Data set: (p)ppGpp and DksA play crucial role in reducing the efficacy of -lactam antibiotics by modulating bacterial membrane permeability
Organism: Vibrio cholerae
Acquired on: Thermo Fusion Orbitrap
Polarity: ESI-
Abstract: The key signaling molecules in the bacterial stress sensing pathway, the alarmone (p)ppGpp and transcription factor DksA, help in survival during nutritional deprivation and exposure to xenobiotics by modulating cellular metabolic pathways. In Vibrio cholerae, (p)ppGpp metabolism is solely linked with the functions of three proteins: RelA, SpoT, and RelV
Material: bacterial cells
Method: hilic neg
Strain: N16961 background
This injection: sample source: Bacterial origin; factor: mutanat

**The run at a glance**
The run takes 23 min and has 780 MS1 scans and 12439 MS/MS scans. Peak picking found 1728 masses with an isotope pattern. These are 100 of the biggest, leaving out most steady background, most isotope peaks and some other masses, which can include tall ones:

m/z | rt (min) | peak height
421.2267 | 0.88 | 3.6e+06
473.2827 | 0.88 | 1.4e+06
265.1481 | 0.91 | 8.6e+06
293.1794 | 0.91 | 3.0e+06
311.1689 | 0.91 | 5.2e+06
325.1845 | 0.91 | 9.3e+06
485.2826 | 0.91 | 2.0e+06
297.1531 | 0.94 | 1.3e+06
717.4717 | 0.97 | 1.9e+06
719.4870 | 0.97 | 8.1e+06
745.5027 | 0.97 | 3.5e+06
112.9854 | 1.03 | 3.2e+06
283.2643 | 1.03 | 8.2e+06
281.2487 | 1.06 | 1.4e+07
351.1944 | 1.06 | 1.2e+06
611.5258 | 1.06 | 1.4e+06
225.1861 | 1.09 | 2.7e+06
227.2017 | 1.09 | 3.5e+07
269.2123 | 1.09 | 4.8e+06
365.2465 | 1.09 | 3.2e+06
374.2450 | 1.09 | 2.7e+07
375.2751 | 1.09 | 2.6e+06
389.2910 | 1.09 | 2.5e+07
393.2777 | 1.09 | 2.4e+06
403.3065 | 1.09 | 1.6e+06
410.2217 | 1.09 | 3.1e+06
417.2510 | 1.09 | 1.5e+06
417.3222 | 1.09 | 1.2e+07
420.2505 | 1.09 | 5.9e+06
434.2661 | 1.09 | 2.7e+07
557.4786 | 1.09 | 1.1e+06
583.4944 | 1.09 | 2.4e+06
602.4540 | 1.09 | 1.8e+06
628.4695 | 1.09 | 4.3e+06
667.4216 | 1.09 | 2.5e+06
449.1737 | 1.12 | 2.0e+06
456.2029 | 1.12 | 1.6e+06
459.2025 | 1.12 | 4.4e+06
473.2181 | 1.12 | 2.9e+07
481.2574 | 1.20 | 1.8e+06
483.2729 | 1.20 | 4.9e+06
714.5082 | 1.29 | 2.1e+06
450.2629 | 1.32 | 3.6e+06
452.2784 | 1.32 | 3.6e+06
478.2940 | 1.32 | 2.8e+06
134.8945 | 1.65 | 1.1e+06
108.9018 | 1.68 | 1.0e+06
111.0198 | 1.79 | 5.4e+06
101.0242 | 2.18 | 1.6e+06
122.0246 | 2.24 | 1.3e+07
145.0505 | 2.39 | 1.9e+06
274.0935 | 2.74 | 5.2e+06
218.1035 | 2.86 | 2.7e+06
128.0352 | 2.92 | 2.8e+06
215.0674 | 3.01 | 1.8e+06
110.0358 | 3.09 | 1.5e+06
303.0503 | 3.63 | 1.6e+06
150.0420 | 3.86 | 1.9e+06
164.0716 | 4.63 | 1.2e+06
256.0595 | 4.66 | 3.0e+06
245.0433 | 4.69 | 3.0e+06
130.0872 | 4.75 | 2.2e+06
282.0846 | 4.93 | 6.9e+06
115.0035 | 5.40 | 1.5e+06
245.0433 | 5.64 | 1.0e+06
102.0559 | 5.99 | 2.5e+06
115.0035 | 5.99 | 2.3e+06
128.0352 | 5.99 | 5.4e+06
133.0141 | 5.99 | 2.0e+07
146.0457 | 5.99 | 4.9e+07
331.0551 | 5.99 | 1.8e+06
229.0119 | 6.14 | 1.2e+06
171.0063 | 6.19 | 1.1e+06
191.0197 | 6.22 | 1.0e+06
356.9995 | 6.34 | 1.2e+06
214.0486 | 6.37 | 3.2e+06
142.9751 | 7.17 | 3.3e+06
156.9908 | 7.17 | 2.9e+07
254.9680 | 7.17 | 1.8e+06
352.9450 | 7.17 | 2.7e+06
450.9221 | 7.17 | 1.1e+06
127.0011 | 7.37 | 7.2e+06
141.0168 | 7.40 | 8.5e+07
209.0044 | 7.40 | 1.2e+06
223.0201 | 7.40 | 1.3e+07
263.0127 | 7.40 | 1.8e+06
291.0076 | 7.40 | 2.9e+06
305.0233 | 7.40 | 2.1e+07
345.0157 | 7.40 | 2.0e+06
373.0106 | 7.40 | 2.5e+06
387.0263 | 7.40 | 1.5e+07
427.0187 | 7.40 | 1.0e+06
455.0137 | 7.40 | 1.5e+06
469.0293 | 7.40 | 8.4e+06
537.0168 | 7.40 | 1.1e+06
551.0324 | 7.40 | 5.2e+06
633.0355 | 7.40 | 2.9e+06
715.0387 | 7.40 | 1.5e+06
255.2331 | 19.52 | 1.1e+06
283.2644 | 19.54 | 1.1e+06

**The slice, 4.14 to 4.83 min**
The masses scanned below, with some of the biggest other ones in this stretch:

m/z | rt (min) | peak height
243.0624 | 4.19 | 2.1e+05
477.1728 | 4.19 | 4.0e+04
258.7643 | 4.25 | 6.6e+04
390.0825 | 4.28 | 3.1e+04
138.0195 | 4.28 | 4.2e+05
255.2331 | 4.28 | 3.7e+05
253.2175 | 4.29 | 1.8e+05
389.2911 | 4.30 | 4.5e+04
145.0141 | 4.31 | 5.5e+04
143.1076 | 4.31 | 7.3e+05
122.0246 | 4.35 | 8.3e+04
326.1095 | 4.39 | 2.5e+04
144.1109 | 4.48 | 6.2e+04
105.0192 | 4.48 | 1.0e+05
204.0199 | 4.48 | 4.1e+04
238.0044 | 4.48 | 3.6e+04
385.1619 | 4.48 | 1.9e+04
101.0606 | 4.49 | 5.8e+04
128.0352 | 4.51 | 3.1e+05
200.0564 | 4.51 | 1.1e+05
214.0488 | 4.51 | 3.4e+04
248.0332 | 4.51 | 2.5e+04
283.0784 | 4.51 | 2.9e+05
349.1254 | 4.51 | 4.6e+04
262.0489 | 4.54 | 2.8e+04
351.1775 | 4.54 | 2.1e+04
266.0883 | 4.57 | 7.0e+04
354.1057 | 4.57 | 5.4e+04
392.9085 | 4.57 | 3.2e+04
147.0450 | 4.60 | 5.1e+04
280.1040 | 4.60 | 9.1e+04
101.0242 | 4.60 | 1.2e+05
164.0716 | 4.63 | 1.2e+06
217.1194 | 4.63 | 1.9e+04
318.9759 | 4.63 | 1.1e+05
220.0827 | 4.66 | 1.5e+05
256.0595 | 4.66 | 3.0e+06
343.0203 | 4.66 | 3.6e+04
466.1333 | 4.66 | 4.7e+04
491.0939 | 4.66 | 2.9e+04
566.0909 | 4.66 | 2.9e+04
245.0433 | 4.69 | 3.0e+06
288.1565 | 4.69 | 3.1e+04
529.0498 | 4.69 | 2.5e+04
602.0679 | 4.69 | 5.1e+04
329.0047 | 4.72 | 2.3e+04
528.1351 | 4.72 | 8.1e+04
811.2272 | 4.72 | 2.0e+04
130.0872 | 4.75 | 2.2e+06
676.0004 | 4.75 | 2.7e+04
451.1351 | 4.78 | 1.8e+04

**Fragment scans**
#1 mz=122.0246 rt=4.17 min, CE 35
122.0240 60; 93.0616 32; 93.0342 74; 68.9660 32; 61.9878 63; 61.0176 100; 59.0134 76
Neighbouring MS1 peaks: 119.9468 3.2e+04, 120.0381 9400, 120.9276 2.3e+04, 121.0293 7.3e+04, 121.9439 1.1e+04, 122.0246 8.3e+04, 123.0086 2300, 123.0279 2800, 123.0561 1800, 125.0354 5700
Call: The ion is C6H4NO2-. This scan alone may not settle the call.

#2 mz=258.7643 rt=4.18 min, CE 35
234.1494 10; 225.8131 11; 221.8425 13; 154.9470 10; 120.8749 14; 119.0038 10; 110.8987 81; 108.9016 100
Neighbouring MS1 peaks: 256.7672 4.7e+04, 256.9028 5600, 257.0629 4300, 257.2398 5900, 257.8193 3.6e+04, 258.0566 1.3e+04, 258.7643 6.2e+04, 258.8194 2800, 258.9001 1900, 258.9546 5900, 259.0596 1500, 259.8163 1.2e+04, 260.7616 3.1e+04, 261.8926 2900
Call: Likely inorganic or metal-containing ion. (p = 0.80)

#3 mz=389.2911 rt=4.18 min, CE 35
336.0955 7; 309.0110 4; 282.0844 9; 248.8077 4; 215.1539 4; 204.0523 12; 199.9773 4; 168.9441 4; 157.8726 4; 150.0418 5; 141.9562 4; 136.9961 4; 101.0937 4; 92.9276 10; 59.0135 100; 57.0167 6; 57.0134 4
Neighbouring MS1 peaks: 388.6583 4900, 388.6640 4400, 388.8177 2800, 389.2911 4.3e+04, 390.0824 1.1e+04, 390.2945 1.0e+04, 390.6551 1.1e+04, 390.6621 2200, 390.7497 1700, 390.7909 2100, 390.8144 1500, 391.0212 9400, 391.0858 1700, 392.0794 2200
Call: Tentative composition C21H41O6-. (p = 0.62).
Fragment ions: m/z 59.0135 C2H3O2-

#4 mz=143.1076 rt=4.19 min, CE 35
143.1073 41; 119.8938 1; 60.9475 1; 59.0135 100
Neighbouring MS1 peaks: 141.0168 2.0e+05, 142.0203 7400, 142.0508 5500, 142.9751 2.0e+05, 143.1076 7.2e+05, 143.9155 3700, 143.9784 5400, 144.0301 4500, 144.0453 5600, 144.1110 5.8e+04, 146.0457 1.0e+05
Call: Likely formula C8H16O2 ([M-H]-, ion C8H15O2-). (p = 0.75).
Candidates for C8H16O2 [M-H]-, with the chance of each: Hexyl acetate, CCCCCCOC(C)=O, p=25%; not listed, p=75%
Fragment ions: m/z 143.1073 precursor; m/z 59.0135 C2H3O2-

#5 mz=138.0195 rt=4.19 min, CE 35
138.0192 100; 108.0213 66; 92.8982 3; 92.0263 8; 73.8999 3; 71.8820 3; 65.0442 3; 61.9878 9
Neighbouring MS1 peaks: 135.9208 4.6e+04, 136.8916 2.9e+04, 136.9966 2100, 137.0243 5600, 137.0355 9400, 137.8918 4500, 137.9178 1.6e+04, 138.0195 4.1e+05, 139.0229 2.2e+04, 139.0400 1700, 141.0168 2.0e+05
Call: The ion is C6H4NO3-.

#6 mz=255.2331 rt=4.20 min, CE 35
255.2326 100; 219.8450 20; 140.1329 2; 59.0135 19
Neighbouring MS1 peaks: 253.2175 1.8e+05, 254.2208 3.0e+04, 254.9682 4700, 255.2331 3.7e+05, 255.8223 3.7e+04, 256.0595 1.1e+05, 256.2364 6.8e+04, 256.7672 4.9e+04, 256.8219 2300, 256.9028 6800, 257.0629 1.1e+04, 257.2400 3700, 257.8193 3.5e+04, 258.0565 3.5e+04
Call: Tentative composition C16H31O2-.

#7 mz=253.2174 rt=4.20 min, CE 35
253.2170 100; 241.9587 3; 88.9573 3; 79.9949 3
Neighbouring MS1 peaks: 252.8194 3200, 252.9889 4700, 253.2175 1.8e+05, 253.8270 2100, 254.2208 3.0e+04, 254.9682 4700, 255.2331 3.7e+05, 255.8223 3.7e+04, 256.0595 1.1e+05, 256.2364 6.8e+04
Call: Tentative composition C16H29O2-.

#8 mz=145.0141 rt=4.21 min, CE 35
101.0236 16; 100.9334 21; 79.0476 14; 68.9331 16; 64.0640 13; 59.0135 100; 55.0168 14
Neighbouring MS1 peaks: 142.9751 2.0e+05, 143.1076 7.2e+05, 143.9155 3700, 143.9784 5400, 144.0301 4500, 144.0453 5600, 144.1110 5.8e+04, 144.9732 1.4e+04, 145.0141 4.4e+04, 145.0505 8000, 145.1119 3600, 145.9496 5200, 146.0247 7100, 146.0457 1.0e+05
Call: Tentative composition C5H5O5-. This scan alone may not settle the call. (p = 0.90).
Fragment ions: m/z 101.0236 C4H5O3-; m/z 59.0135 C2H3O2-

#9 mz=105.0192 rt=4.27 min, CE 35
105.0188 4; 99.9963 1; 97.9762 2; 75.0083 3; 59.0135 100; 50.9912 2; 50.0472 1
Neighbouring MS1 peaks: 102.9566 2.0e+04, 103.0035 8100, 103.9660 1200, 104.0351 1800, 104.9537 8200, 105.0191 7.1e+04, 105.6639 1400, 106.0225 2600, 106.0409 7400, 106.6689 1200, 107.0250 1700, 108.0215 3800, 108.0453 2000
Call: The ion is C3H5O4-. (p = 1.00).
Fragment ions: m/z 105.0188 precursor; m/z 59.0135 C2H3O2-

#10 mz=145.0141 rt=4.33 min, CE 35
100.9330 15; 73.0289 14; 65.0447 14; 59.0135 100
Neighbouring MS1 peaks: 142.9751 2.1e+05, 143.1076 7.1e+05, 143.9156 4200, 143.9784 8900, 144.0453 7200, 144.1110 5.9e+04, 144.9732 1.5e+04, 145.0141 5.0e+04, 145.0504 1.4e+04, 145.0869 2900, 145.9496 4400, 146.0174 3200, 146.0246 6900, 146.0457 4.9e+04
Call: The ion is C5H5O5-. (p = 0.96).
Fragment ions: m/z 73.0289 C3H5O2-; m/z 59.0135 C2H3O2-

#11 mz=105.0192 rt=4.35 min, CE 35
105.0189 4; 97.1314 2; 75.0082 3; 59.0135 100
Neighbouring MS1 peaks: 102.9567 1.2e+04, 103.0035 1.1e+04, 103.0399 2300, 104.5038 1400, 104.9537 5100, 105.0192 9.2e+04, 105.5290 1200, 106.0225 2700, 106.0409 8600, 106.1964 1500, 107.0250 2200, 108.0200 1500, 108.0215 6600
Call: The ion is C3H5O4-. (p = 0.95).
Fragment ions: m/z 105.0189 precursor; m/z 59.0135 C2H3O2-

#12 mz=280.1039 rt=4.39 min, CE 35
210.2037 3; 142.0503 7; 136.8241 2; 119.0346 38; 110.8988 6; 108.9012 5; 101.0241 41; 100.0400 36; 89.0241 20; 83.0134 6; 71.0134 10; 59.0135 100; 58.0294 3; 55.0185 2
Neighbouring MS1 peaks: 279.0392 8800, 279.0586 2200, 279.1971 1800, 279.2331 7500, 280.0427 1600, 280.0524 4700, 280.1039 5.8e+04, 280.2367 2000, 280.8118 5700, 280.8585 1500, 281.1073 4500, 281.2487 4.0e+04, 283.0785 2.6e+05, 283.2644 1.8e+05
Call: The ion is C10H18NO8-. (p = 1.00).
Fragment ions: m/z 142.0503 C6H8NO3-; m/z 119.0346 C4H7O4-; m/z 101.0241 C4H5O3-; m/z 100.0400 C4H6NO2-; m/z 89.0241 C3H5O3-; m/z 83.0134 C4H3O2-; m/z 71.0134 C3H3O2-; m/z 59.0135 C2H3O2-

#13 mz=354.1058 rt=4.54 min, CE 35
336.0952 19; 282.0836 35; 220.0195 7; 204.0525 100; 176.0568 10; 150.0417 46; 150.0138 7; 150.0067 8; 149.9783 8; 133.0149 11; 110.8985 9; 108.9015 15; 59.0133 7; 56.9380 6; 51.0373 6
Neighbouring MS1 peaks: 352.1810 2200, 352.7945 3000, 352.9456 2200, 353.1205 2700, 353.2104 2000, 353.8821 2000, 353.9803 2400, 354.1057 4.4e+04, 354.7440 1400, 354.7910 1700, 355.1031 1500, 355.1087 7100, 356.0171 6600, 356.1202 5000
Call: Likely formula C13H17N5O7 ([M-H]-, ion C13H16N5O7-). (p = 0.96). Likely class: Purine nucleosides.
Candidates for C13H17N5O7 [M-H]-, with the chance of each: CC1(O)Nc2nc3c(ncn3C3OC(CO)C(O)C3O)c(=O)n2C1O, p=12%; CC(=O)C(O)Nc1nc2c(ncn2C2OC(CO)C(O)C2O)c(=O)[nH]1 (in silico), p=6%; CC1(O)C(O)Nc2nc3c(ncn3C3OC(CO)C(O)C3O)c(=O)n21, p=3%; not listed, p=79%
Fragment ions: m/z 282.0836 C10H12N5O5-; m/z 220.0195 C5H6N3O7-; m/z 204.0525 C8H6N5O2-; m/z 150.0417 C5H4N5O-; m/z 59.0133 C2H3O2-

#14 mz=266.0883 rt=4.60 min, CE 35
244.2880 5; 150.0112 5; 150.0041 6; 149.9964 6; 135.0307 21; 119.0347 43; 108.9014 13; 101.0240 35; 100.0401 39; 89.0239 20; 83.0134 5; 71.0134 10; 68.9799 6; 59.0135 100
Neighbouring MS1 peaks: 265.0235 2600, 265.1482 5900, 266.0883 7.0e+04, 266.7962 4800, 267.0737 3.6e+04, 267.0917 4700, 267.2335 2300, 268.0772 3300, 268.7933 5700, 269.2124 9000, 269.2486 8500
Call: This mass peaks at the same time as that of scan 12, and together they fit one molecule, C8H15NO6, as [M+CH3COO]- there and [M+HCOO]- here. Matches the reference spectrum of N-acetylglucosamine. Formula C8H15NO6, ion [M+HCOO]-, structure CC(O)=NC1C(O)OC(CO)C(O)C1O. Alternative with the same formula: N-Acetyl-D-Mannosamine (CC(=O)NC(C=O)C(O)C(O)C(O)CO).
Fragment ions: m/z 119.0347 C4H7O4-; m/z 101.0240 C4H5O3-; m/z 100.0401 C4H6NO2-; m/z 89.0239 C3H5O3-; m/z 83.0134 C4H3O2-; m/z 71.0134 C3H3O2-; m/z 59.0135 C2H3O2-

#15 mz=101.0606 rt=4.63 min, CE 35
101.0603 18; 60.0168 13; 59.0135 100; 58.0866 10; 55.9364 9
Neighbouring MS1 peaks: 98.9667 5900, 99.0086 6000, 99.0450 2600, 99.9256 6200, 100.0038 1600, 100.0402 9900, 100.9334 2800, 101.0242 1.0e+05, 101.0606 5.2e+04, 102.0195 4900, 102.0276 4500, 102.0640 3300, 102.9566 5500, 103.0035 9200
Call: Tentative composition C5H9O2-. (p = 0.68) The spectrum may be mixed.
Fragment ions: m/z 101.0603 precursor; m/z 59.0135 C2H3O2-

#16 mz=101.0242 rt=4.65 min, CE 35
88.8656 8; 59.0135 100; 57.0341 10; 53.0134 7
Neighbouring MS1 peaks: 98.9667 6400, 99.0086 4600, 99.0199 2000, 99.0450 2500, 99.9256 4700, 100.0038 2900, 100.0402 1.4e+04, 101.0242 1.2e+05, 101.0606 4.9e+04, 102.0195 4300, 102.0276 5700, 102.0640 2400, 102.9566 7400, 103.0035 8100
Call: Tentative composition C4H5O3-. (p = 0.68).
Fragment ions: m/z 59.0135 C2H3O2-; m/z 57.0341 C3H5O-

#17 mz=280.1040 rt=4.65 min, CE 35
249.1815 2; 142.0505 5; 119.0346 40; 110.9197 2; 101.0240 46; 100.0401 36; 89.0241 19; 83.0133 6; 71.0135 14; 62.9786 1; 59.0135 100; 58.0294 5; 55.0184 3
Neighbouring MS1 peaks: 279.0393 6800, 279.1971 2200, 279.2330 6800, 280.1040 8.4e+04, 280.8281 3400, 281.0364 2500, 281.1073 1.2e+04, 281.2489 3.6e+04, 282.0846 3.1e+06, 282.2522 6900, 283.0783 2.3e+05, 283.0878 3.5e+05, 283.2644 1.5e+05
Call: The ion is C10H18NO8-. (p = 1.00).
Fragment ions: m/z 142.0505 C6H8NO3-; m/z 119.0346 C4H7O4-; m/z 101.0240 C4H5O3-; m/z 100.0401 C4H6NO2-; m/z 89.0241 C3H5O3-; m/z 83.0133 C4H3O2-; m/z 71.0135 C3H3O2-; m/z 59.0135 C2H3O2-; m/z 58.0294 C2H4NO-

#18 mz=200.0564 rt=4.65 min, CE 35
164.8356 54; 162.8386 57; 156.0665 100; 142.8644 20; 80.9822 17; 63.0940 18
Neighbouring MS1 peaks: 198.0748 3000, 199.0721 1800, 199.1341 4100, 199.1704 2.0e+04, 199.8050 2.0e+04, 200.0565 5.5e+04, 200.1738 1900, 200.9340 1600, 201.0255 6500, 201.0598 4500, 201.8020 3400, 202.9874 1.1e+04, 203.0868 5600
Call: Tentative composition C8H10NO5-. Some main peaks are unassigned, so the spectrum may be mixed.

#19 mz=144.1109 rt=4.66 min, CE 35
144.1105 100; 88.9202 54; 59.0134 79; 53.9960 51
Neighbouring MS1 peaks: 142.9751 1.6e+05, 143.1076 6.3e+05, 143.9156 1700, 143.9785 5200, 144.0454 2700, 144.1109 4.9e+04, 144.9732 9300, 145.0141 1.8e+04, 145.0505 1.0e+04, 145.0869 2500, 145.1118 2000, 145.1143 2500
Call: Tentative composition C8H15O2-. What was isolated is the M+1 isotope of that ion.

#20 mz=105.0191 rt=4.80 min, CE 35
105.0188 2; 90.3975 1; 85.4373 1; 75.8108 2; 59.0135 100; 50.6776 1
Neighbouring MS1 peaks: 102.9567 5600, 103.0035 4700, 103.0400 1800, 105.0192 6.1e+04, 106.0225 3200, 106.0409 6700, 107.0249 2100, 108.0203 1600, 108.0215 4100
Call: The ion is C3H5O4-. This scan alone may not settle the call. (p = 0.93).
Fragment ions: m/z 105.0188 precursor; m/z 59.0135 C2H3O2-

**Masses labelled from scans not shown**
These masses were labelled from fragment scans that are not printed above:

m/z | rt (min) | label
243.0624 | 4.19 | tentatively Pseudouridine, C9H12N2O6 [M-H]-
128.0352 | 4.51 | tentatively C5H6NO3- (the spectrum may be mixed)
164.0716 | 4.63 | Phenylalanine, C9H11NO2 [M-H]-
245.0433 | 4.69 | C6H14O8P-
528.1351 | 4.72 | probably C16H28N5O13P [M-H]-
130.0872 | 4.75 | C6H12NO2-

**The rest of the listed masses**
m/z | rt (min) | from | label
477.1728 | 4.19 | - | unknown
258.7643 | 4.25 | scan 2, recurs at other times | probably an inorganic or metal-containing ion (perhaps background, or a peak's tail)
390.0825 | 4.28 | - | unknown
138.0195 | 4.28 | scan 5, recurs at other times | probably C6H4NO3- (perhaps background, or a peak's tail)
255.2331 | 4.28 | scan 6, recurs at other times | tentatively C16H31O2- (perhaps background, or a peak's tail)
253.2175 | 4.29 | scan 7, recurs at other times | tentatively C16H29O2- (perhaps background, or a peak's tail)
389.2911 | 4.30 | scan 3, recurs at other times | tentatively C21H41O6- (perhaps background, or a peak's tail)
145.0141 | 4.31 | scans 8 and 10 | tentatively C5H5O5-
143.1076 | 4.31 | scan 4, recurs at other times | probably C8H16O2 [M-H]- (perhaps background, or a peak's tail)
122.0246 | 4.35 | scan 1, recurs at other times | probably C6H4NO2- (perhaps background, or a peak's tail)
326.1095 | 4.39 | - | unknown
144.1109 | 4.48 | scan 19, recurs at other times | perhaps an isotope peak of C8H15O2- (perhaps background, or a peak's tail)
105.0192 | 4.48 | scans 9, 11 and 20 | C3H5O4-
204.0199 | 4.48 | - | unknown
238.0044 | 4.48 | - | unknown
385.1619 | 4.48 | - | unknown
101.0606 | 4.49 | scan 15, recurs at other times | tentatively C5H9O2- (the spectrum may be mixed) (perhaps background, or a peak's tail)
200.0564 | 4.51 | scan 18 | tentatively C8H10NO5- (the spectrum may be mixed)
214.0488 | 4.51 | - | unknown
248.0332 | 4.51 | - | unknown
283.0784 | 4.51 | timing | probably [M+NO3]- of the molecule that gives 266.0883 (putatively N-acetylglucosamine or an isomer)
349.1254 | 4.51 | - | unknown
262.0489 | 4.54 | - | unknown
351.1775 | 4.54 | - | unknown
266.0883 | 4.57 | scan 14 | putatively N-acetylglucosamine or an isomer, C8H15NO6 [M+HCOO]-
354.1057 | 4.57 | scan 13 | probably C13H17N5O7 [M-H]-
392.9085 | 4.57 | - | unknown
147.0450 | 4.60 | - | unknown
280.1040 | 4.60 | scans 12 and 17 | C10H18NO8-
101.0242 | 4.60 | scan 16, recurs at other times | tentatively C4H5O3- (perhaps background, or a peak's tail)
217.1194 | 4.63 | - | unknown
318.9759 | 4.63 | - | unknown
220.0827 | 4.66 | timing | probably [M-H]- of the molecule that gives 266.0883 (putatively N-acetylglucosamine or an isomer)
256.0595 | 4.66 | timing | probably [M+Cl]- of the molecule that gives 266.0883 (putatively N-acetylglucosamine or an isomer)
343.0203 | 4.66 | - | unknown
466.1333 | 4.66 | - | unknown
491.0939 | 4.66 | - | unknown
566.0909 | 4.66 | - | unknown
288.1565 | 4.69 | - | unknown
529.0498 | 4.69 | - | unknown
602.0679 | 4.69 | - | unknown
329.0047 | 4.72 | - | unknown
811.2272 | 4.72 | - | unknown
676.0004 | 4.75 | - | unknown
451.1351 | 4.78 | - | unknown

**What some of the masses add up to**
- At 4.57 min, 4 masses probably come from one molecule, putatively N-acetylglucosamine or an isomer (C8H15NO6): 266.0883 [M+HCOO]-, 220.0827 [M-H]-, 256.0595 [M+Cl]- and 283.0784 [M+NO3]-.